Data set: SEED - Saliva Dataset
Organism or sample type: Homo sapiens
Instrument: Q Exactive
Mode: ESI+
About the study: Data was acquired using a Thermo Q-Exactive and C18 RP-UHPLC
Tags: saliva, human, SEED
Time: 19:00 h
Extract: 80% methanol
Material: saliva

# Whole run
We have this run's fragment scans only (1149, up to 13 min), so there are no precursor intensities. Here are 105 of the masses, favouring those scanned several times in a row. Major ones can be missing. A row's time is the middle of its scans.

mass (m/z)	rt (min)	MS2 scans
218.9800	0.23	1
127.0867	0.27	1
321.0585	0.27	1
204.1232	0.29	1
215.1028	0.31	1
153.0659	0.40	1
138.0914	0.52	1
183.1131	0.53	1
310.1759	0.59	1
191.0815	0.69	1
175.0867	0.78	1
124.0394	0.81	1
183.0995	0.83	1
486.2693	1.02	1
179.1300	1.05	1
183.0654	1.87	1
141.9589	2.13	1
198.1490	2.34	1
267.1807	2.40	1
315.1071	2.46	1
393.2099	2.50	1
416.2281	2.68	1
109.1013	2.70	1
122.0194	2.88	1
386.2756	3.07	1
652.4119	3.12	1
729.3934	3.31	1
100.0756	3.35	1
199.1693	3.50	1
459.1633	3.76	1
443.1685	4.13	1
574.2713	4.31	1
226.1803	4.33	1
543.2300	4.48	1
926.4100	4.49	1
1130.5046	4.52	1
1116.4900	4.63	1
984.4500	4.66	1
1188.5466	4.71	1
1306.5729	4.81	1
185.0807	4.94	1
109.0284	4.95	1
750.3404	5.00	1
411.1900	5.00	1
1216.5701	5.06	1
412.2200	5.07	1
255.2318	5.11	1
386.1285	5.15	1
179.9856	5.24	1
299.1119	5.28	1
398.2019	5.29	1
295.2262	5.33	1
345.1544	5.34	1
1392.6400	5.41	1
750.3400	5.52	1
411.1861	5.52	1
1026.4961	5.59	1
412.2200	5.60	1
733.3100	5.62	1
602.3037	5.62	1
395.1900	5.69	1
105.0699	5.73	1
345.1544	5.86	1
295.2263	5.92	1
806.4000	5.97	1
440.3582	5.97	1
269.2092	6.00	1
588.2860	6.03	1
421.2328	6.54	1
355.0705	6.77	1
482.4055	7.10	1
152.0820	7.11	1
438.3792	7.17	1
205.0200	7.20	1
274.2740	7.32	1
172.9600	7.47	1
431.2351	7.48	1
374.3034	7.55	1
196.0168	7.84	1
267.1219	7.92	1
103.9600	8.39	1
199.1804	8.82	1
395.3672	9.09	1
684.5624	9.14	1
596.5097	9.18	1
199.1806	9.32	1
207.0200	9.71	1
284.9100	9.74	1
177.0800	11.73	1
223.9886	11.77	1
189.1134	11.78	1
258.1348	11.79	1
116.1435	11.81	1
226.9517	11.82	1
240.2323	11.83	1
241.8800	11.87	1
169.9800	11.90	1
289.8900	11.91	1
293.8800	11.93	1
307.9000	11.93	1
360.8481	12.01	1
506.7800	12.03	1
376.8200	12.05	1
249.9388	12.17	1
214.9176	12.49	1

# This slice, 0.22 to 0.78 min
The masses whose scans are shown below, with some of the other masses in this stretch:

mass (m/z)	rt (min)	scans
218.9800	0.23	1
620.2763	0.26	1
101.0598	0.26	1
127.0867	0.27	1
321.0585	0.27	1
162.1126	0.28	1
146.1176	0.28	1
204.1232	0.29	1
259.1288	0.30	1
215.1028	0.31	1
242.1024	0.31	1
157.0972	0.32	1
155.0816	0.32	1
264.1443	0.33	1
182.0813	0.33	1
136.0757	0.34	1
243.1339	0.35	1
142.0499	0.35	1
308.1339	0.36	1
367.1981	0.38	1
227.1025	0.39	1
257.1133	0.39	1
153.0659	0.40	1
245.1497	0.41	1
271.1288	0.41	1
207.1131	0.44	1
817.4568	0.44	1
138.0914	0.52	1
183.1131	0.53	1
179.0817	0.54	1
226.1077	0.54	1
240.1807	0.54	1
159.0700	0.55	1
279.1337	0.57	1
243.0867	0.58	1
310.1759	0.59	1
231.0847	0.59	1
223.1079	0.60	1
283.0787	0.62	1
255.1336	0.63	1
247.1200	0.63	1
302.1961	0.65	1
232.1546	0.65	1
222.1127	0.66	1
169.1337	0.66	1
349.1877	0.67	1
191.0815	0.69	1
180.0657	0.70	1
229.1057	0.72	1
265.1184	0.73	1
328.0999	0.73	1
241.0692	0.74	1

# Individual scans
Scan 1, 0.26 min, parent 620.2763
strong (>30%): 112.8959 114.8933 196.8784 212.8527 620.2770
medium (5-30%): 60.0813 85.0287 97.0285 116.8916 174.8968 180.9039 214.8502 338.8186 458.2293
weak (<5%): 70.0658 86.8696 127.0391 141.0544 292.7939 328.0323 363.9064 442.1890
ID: By mass alone: 85.0287 C4H5O2+, 60.0813 C3H10N+. No confident formula. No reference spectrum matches.

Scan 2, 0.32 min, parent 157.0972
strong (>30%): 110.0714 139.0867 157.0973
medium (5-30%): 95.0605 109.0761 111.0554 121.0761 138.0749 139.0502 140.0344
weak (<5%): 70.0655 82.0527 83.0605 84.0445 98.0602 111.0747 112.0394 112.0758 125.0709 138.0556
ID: Likely formula C7H12N2O2 ([M+H]+, ion C7H13N2O2+).
Assigned peaks: m/z 70.0655 C4H8N+ loss of C3H5NO2; m/z 83.0605 C4H7N2+ loss of C3H6O2; m/z 84.0445 C4H6NO+ loss of C3H7NO; m/z 95.0605 C5H7N2+ loss of C2H6O2; m/z 98.0602 C5H8NO+ loss of C2H5NO; m/z 109.0761 C6H9N2+ loss of CH4O2; m/z 111.0554 C5H7N2O+ loss of C2H6O; m/z 112.0394 C5H6NO2+ loss of C2H7N; m/z 112.0758 C6H10NO+ loss of CH3NO; m/z 121.0761 C7H9N2+ loss of 2 H2O; m/z 125.0709 C6H9N2O+ loss of CH4O; m/z 139.0867 C7H11N2O+ loss of H2O; m/z 157.0973 C7H13N2O2+ precursor

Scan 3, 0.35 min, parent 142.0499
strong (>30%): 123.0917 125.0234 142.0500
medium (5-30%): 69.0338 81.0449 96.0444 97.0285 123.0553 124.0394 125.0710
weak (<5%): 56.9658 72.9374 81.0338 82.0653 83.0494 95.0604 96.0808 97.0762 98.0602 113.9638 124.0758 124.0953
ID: Best ion formula, uncertain: C6H8NO3+.
Assigned peaks: m/z 69.0338 C4H5O+ loss of C2H3NO2; m/z 81.0338 C5H5O+ loss of CH3NO2; m/z 83.0494 C5H7O+ loss of CHNO2; m/z 96.0444 C5H6NO+ loss of CH2O2; m/z 97.0285 C5H5O2+ loss of CH3NO; m/z 98.0602 C5H8NO+ loss of CO2; m/z 124.0394 C6H6NO2+ loss of H2O; m/z 125.0234 C6H5O3+ loss of NH3; m/z 142.0500 C6H8NO3+ precursor

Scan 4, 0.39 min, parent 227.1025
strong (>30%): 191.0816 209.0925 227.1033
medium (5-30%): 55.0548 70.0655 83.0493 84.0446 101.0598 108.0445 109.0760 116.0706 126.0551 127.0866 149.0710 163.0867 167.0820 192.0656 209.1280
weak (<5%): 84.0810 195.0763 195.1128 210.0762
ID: Composition C10H15N2O4+; not identified further.
Assigned peaks: m/z 55.0548 C4H7+; m/z 70.0655 C4H8N+; m/z 83.0493 C5H7O+; m/z 84.0446 C4H6NO+; m/z 84.0810 C5H10N+; m/z 101.0598 C5H9O2+; m/z 108.0445 C6H6NO+; m/z 109.0760 C6H9N2+; m/z 116.0706 C5H10NO2+; m/z 126.0551 C6H8NO2+; m/z 127.0866 C6H11N2O+; m/z 149.0710 C8H9N2O+ loss of C2H6O3; m/z 163.0867 C9H11N2O+ loss of CH2O2 + H2O; m/z 167.0820 C8H11N2O2+ loss of C2H4O2; m/z 191.0816 C10H11N2O2+ loss of 2 H2O; m/z 192.0656 C10H10NO3+ loss of H2O + NH3; m/z 195.0763 C9H11N2O3+ loss of CH4O; m/z 209.0925 C10H13N2O3+ loss of H2O; m/z 210.0762 C10H12NO4+ loss of NH3; m/z 227.1033 C10H15N2O4+ precursor
Ranked candidates for C10H14N2O4 [M+H]+: O=C(O)CCC1C=NC(CCC(=O)O)C=N1 0.16; Cyclo(Pro-Glu), O=C(O)CCC1NC(=O)C2CCCN2C1=O 0.08; something else 0.76

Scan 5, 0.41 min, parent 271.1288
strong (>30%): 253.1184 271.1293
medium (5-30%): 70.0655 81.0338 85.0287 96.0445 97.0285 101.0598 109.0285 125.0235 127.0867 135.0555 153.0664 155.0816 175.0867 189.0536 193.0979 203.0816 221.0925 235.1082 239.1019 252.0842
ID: Composition C12H19N2O5+; not identified further.
Assigned peaks: m/z 70.0655 C4H8N+; m/z 81.0338 C5H5O+; m/z 85.0287 C4H5O2+; m/z 96.0445 C5H6NO+; m/z 97.0285 C5H5O2+; m/z 101.0598 C5H9O2+; m/z 109.0285 C6H5O2+; m/z 125.0235 C6H5O3+; m/z 127.0867 C6H11N2O+; m/z 135.0555 C7H7N2O+; m/z 153.0664 C7H9N2O2+; m/z 155.0816 C7H11N2O2+; m/z 175.0867 C10H11N2O+; m/z 193.0979 C10H13N2O2+ loss of C2H6O3; m/z 203.0816 C11H11N2O2+; m/z 221.0925 C11H13N2O3+; m/z 235.1082 C12H15N2O3+ loss of 2 H2O; m/z 239.1019 C11H15N2O4+ loss of CH4O; m/z 253.1184 C12H17N2O4+ loss of H2O; m/z 271.1293 C12H19N2O5+ precursor

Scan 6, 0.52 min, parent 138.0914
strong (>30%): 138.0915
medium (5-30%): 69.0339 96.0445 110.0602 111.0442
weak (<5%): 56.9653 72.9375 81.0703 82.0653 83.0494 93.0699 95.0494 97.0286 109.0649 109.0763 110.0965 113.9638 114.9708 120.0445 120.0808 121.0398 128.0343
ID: Composition C8H12NO+; not identified further.
Assigned peaks: m/z 69.0339 C4H5O+ loss of C4H7N; m/z 81.0703 C6H9+ loss of C2H3NO; m/z 82.0653 C5H8N+ loss of C3H4O; m/z 83.0494 C5H7O+ loss of C3H5N; m/z 93.0699 C7H9+ loss of CH3NO; m/z 95.0494 C6H7O+ loss of C2H5N; m/z 96.0445 C5H6NO+ loss of C3H6; m/z 109.0649 C7H9O+ loss of CH3N; m/z 110.0602 C6H8NO+ loss of C2H4; m/z 110.0965 C7H12N+ loss of CO; m/z 120.0808 C8H10N+ loss of H2O; m/z 138.0915 C8H12NO+ precursor

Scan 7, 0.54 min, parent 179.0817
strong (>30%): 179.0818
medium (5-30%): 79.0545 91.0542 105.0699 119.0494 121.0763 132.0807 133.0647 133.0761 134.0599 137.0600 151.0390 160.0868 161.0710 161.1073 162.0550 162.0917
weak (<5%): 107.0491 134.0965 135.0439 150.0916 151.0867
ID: Composition C9H11N2O2+; not identified further.
Assigned peaks: m/z 79.0545 C6H7+; m/z 91.0542 C7H7+ loss of C2H4N2O2; m/z 105.0699 C8H9+ loss of CH2N2O2; m/z 107.0491 C7H7O+ loss of C2H4N2O; m/z 119.0494 C8H7O+ loss of CH4N2O; m/z 121.0763 C7H9N2+ loss of C2H2O2; m/z 133.0761 C8H9N2+ loss of CH2O2; m/z 134.0599 C8H8NO+ loss of CH3NO; m/z 135.0439 C8H7O2+ loss of CH4N2; m/z 137.0600 C8H9O2+ loss of CH2N2; m/z 151.0867 C8H11N2O+ loss of CO; m/z 161.0710 C9H9N2O+ loss of H2O; m/z 162.0550 C9H8NO2+ loss of NH3; m/z 179.0818 C9H11N2O2+ precursor

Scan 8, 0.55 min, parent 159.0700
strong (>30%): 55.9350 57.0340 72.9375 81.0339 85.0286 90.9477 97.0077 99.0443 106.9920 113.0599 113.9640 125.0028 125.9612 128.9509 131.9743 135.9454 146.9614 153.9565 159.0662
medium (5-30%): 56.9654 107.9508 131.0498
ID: No confident formula. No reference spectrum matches.

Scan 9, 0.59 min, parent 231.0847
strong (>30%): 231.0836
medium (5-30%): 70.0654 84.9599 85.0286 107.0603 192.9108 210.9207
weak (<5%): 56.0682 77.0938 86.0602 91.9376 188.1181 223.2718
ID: Likely inorganic or metal-containing ion. This scan alone may not settle the call.

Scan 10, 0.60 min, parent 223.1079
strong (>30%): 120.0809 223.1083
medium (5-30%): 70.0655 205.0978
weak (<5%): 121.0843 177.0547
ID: Composition C11H15N2O3+; not identified further. Likely class: Carboxylic acids and derivatives.
Assigned peaks: m/z 70.0655 C4H8N+; m/z 120.0809 C8H10N+; m/z 177.0547 C10H9O3+ loss of CH6N2; m/z 205.0978 C11H13N2O2+ loss of H2O; m/z 223.1083 C11H15N2O3+ precursor

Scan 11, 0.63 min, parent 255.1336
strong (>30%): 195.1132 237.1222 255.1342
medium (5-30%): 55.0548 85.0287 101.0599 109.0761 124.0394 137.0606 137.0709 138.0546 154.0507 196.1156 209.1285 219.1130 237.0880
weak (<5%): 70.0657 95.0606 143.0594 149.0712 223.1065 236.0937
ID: Composition C12H19N2O4+; not identified further.
Assigned peaks: m/z 55.0548 C4H7+; m/z 70.0657 C4H8N+; m/z 85.0287 C4H5O2+; m/z 95.0606 C5H7N2+; m/z 101.0599 C5H9O2+; m/z 109.0761 C6H9N2+; m/z 124.0394 C6H6NO2+; m/z 137.0606 C8H9O2+; m/z 137.0709 C7H9N2O+; m/z 138.0546 C7H8NO2+; m/z 149.0712 C8H9N2O+; m/z 154.0507 C7H8NO3+; m/z 195.1132 C10H15N2O2+ loss of C2H4O2; m/z 209.1285 C11H17N2O2+ loss of CH2O2; m/z 219.1130 C12H15N2O2+ loss of 2 H2O; m/z 255.1342 C12H19N2O4+ precursor

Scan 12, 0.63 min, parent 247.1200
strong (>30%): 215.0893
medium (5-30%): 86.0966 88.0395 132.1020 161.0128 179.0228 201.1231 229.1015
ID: By mass alone: 88.0395 C3H6NO2+, 86.0966 C5H12N+. No confident formula. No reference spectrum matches.

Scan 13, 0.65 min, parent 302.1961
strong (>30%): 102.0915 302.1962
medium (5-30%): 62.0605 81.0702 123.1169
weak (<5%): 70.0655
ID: [M+H]+ of C15H27NO5; best candidate, uncertain: CC1(C)CC(OC(=O)CCC(=O)O)CC(C)(C)N1CCO.
Assigned peaks: m/z 62.0605 C2H8NO+; m/z 70.0655 C4H8N+; m/z 81.0702 C6H9+; m/z 102.0915 C5H12NO+; m/z 123.1169 C9H15+; m/z 302.1962 C15H28NO5+ precursor
Ranked candidates for C15H27NO5 [M+H]+: CC1(C)CC(OC(=O)CCC(=O)O)CC(C)(C)N1CCO 0.66; CC1(C)CC(O)CC(C)(C)N1CCOC(=O)CCC(=O)O 0.05; CCON1C(C)(C)CC(OC(=O)CCC(=O)O)CC1(C)C 0.04; CC(O)N1C(C)(C)CC(OC(=O)CCC(=O)O)CC1(C)C 0.03; something else 0.22

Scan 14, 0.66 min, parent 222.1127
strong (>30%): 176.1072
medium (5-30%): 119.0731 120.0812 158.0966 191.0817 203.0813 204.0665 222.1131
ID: [M+H]+ of C12H15NO3; best candidate, uncertain: 2-(2-oxopropylamino)-3-phenylpropanoic acid, CC(=O)CNC(Cc1ccccc1)C(=O)O.
Assigned peaks: m/z 120.0812 C8H10N+; m/z 158.0966 C11H12N+ loss of CH2O2 + H2O; m/z 176.1072 C11H14NO+ loss of CH2O2; m/z 222.1131 C12H16NO3+ precursor
Ranked candidates for C12H15NO3 [M+H]+: 2-(2-oxopropylamino)-3-phenylpropanoic acid, CC(=O)CNC(Cc1ccccc1)C(=O)O 0.53; something else 0.47

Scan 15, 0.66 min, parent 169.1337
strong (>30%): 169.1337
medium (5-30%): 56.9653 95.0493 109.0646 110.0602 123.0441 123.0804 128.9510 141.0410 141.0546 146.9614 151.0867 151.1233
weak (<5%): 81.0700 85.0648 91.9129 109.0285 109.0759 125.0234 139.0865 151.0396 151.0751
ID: Composition C9H17N2O+; not identified further.

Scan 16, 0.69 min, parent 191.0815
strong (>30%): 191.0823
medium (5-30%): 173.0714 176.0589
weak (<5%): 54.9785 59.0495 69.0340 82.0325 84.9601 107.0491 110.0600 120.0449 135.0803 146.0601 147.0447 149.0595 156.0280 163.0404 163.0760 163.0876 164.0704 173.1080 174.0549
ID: Likely formula C10H10N2O2 ([M+H]+, ion C10H11N2O2+).
Assigned peaks: m/z 59.0495 C3H7O+; m/z 69.0340 C4H5O+; m/z 107.0491 C7H7O+ loss of C3H4N2O; m/z 110.0600 C6H8NO+ loss of C4H3NO; m/z 120.0449 C7H6NO+ loss of C3H5NO; m/z 135.0803 C9H11O+ loss of CN2O; m/z 146.0601 C9H8NO+ loss of CH3NO; m/z 147.0447 C9H7O2+ loss of CH4N2; m/z 149.0595 C9H9O2+ loss of CH2N2; m/z 163.0876 C9H11N2O+ loss of CO; m/z 164.0704 C9H10NO2+ loss of HCN; m/z 173.0714 C10H9N2O+ loss of H2O; m/z 174.0549 C10H8NO2+ loss of NH3; m/z 176.0589 C9H8N2O2+•; m/z 191.0823 C10H11N2O2+ precursor

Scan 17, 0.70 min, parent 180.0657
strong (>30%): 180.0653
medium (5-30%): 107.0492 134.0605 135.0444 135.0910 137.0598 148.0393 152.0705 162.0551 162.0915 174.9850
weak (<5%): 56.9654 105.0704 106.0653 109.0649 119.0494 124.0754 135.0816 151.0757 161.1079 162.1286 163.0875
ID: Composition C9H10NO3+; not identified further.
Assigned peaks: m/z 105.0704 C8H9+ loss of CHNO3; m/z 106.0653 C7H8N+ loss of C2H2O3; m/z 107.0492 C7H7O+ loss of C2H3NO2; m/z 109.0649 C7H9O+ loss of C2HNO2; m/z 119.0494 C8H7O+ loss of CH3NO2; m/z 124.0754 C7H10NO+ loss of C2O2; m/z 134.0605 C8H8NO+ loss of CH2O2; m/z 135.0444 C8H7O2+ loss of CH3NO; m/z 137.0598 C8H9O2+ loss of HNCO; m/z 148.0393 C8H6NO2+ loss of CH4O; m/z 152.0705 C8H10NO2+ loss of CO; m/z 162.0551 C9H8NO2+ loss of H2O; m/z 180.0653 C9H10NO3+ precursor

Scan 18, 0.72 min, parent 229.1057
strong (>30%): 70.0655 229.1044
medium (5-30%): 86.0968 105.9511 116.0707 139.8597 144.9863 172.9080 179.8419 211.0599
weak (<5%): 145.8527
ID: By mass alone: 86.0968 C5H12N+, 70.0655 C4H8N+. Possible markers: 86.0968 (leucine or isoleucine immonium), 70.0655 (proline immonium). No confident formula. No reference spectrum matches.

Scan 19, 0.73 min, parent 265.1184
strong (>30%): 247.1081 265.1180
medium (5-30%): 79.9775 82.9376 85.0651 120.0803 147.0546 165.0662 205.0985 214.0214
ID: Likely formula C13H16N2O4 ([M+H]+, ion C13H17N2O4+).
Assigned peaks: m/z 85.0651 C5H9O+; m/z 120.0803 C8H10N+; m/z 147.0546 C8H7N2O+; m/z 165.0662 C8H9N2O2+; m/z 205.0985 C11H13N2O2+ loss of C2H4O2; m/z 247.1081 C13H15N2O3+ loss of H2O; m/z 265.1180 C13H17N2O4+ precursor

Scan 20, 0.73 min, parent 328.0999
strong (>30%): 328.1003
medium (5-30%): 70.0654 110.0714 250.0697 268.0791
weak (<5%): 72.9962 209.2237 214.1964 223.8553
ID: Likely formula C12H19NO8 ([M+Na]+, ion C12H19NNaO8+). Another ion of the same compound would help confirm this.
Assigned peaks: m/z 70.0654 C4H8N+; m/z 250.0697 C10H13NNaO5+ loss of C2H6O3; m/z 268.0791 C10H15NNaO6+ loss of C2H4O2; m/z 328.1003 C12H19NNaO8+ precursor

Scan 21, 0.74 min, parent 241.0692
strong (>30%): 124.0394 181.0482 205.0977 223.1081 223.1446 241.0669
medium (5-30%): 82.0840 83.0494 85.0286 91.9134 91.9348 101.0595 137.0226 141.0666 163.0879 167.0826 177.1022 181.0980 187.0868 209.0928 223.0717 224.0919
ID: Best ion formula, uncertain: C9H14NaO6+. This scan alone may not settle the call.

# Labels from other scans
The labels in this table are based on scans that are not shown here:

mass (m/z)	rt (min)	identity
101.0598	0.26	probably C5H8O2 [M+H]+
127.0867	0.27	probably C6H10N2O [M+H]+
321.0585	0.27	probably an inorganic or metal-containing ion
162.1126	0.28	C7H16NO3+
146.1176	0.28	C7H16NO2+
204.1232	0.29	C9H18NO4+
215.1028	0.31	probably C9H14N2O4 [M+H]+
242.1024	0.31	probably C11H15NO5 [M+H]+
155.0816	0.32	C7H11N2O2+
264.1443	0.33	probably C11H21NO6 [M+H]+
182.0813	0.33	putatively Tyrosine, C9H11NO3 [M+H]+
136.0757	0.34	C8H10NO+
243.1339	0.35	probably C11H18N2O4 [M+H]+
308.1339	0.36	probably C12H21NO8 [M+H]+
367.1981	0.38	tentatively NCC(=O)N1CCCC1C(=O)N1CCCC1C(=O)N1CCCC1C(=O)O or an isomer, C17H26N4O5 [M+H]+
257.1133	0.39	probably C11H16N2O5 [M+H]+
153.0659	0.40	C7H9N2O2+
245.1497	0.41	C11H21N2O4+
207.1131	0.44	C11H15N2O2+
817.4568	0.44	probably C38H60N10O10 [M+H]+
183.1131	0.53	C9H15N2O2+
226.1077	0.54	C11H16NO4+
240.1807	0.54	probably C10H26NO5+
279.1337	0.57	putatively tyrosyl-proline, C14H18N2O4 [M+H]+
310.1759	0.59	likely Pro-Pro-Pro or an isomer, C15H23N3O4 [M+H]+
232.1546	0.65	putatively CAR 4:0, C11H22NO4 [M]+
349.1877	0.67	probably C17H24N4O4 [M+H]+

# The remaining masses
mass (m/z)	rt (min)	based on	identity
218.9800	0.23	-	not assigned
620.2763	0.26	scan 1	not assigned
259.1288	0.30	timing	probably [M+NH4]+ of the molecule that gives 242.1024 (C11H15NO5)
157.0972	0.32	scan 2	probably C7H12N2O2 [M+H]+
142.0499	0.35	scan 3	tentatively C6H8NO3+
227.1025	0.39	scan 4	C10H15N2O4+
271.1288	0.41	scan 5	C12H19N2O5+
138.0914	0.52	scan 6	C8H12NO+
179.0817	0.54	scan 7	C9H11N2O2+
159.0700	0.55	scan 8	not assigned
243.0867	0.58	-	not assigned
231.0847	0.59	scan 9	probably an inorganic or metal-containing ion
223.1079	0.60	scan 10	C11H15N2O3+
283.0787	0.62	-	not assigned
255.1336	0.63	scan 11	C12H19N2O4+
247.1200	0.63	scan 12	not assigned
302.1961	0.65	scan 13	tentatively CC1(C)CC(OC(=O)CCC(=O)O)CC(C)(C)N1CCO, C15H27NO5 [M+H]+, usually a lab contaminant
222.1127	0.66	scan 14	tentatively 2-(2-oxopropylamino)-3-phenylpropanoic acid, C12H15NO3 [M+H]+
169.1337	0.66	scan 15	probably C9H17N2O+
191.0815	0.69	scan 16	probably C10H10N2O2 [M+H]+
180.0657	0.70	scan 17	C9H10NO3+
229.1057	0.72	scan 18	not assigned
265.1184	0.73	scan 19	probably C13H16N2O4 [M+H]+
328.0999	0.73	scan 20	probably C12H19NO8 [M+Na]+
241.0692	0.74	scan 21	tentatively C9H14NaO6+

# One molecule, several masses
- At 0.31 min, 2 masses probably come from one molecule, C11H15NO5: 242.1024 [M+H]+ and 259.1288 [M+NH4]+.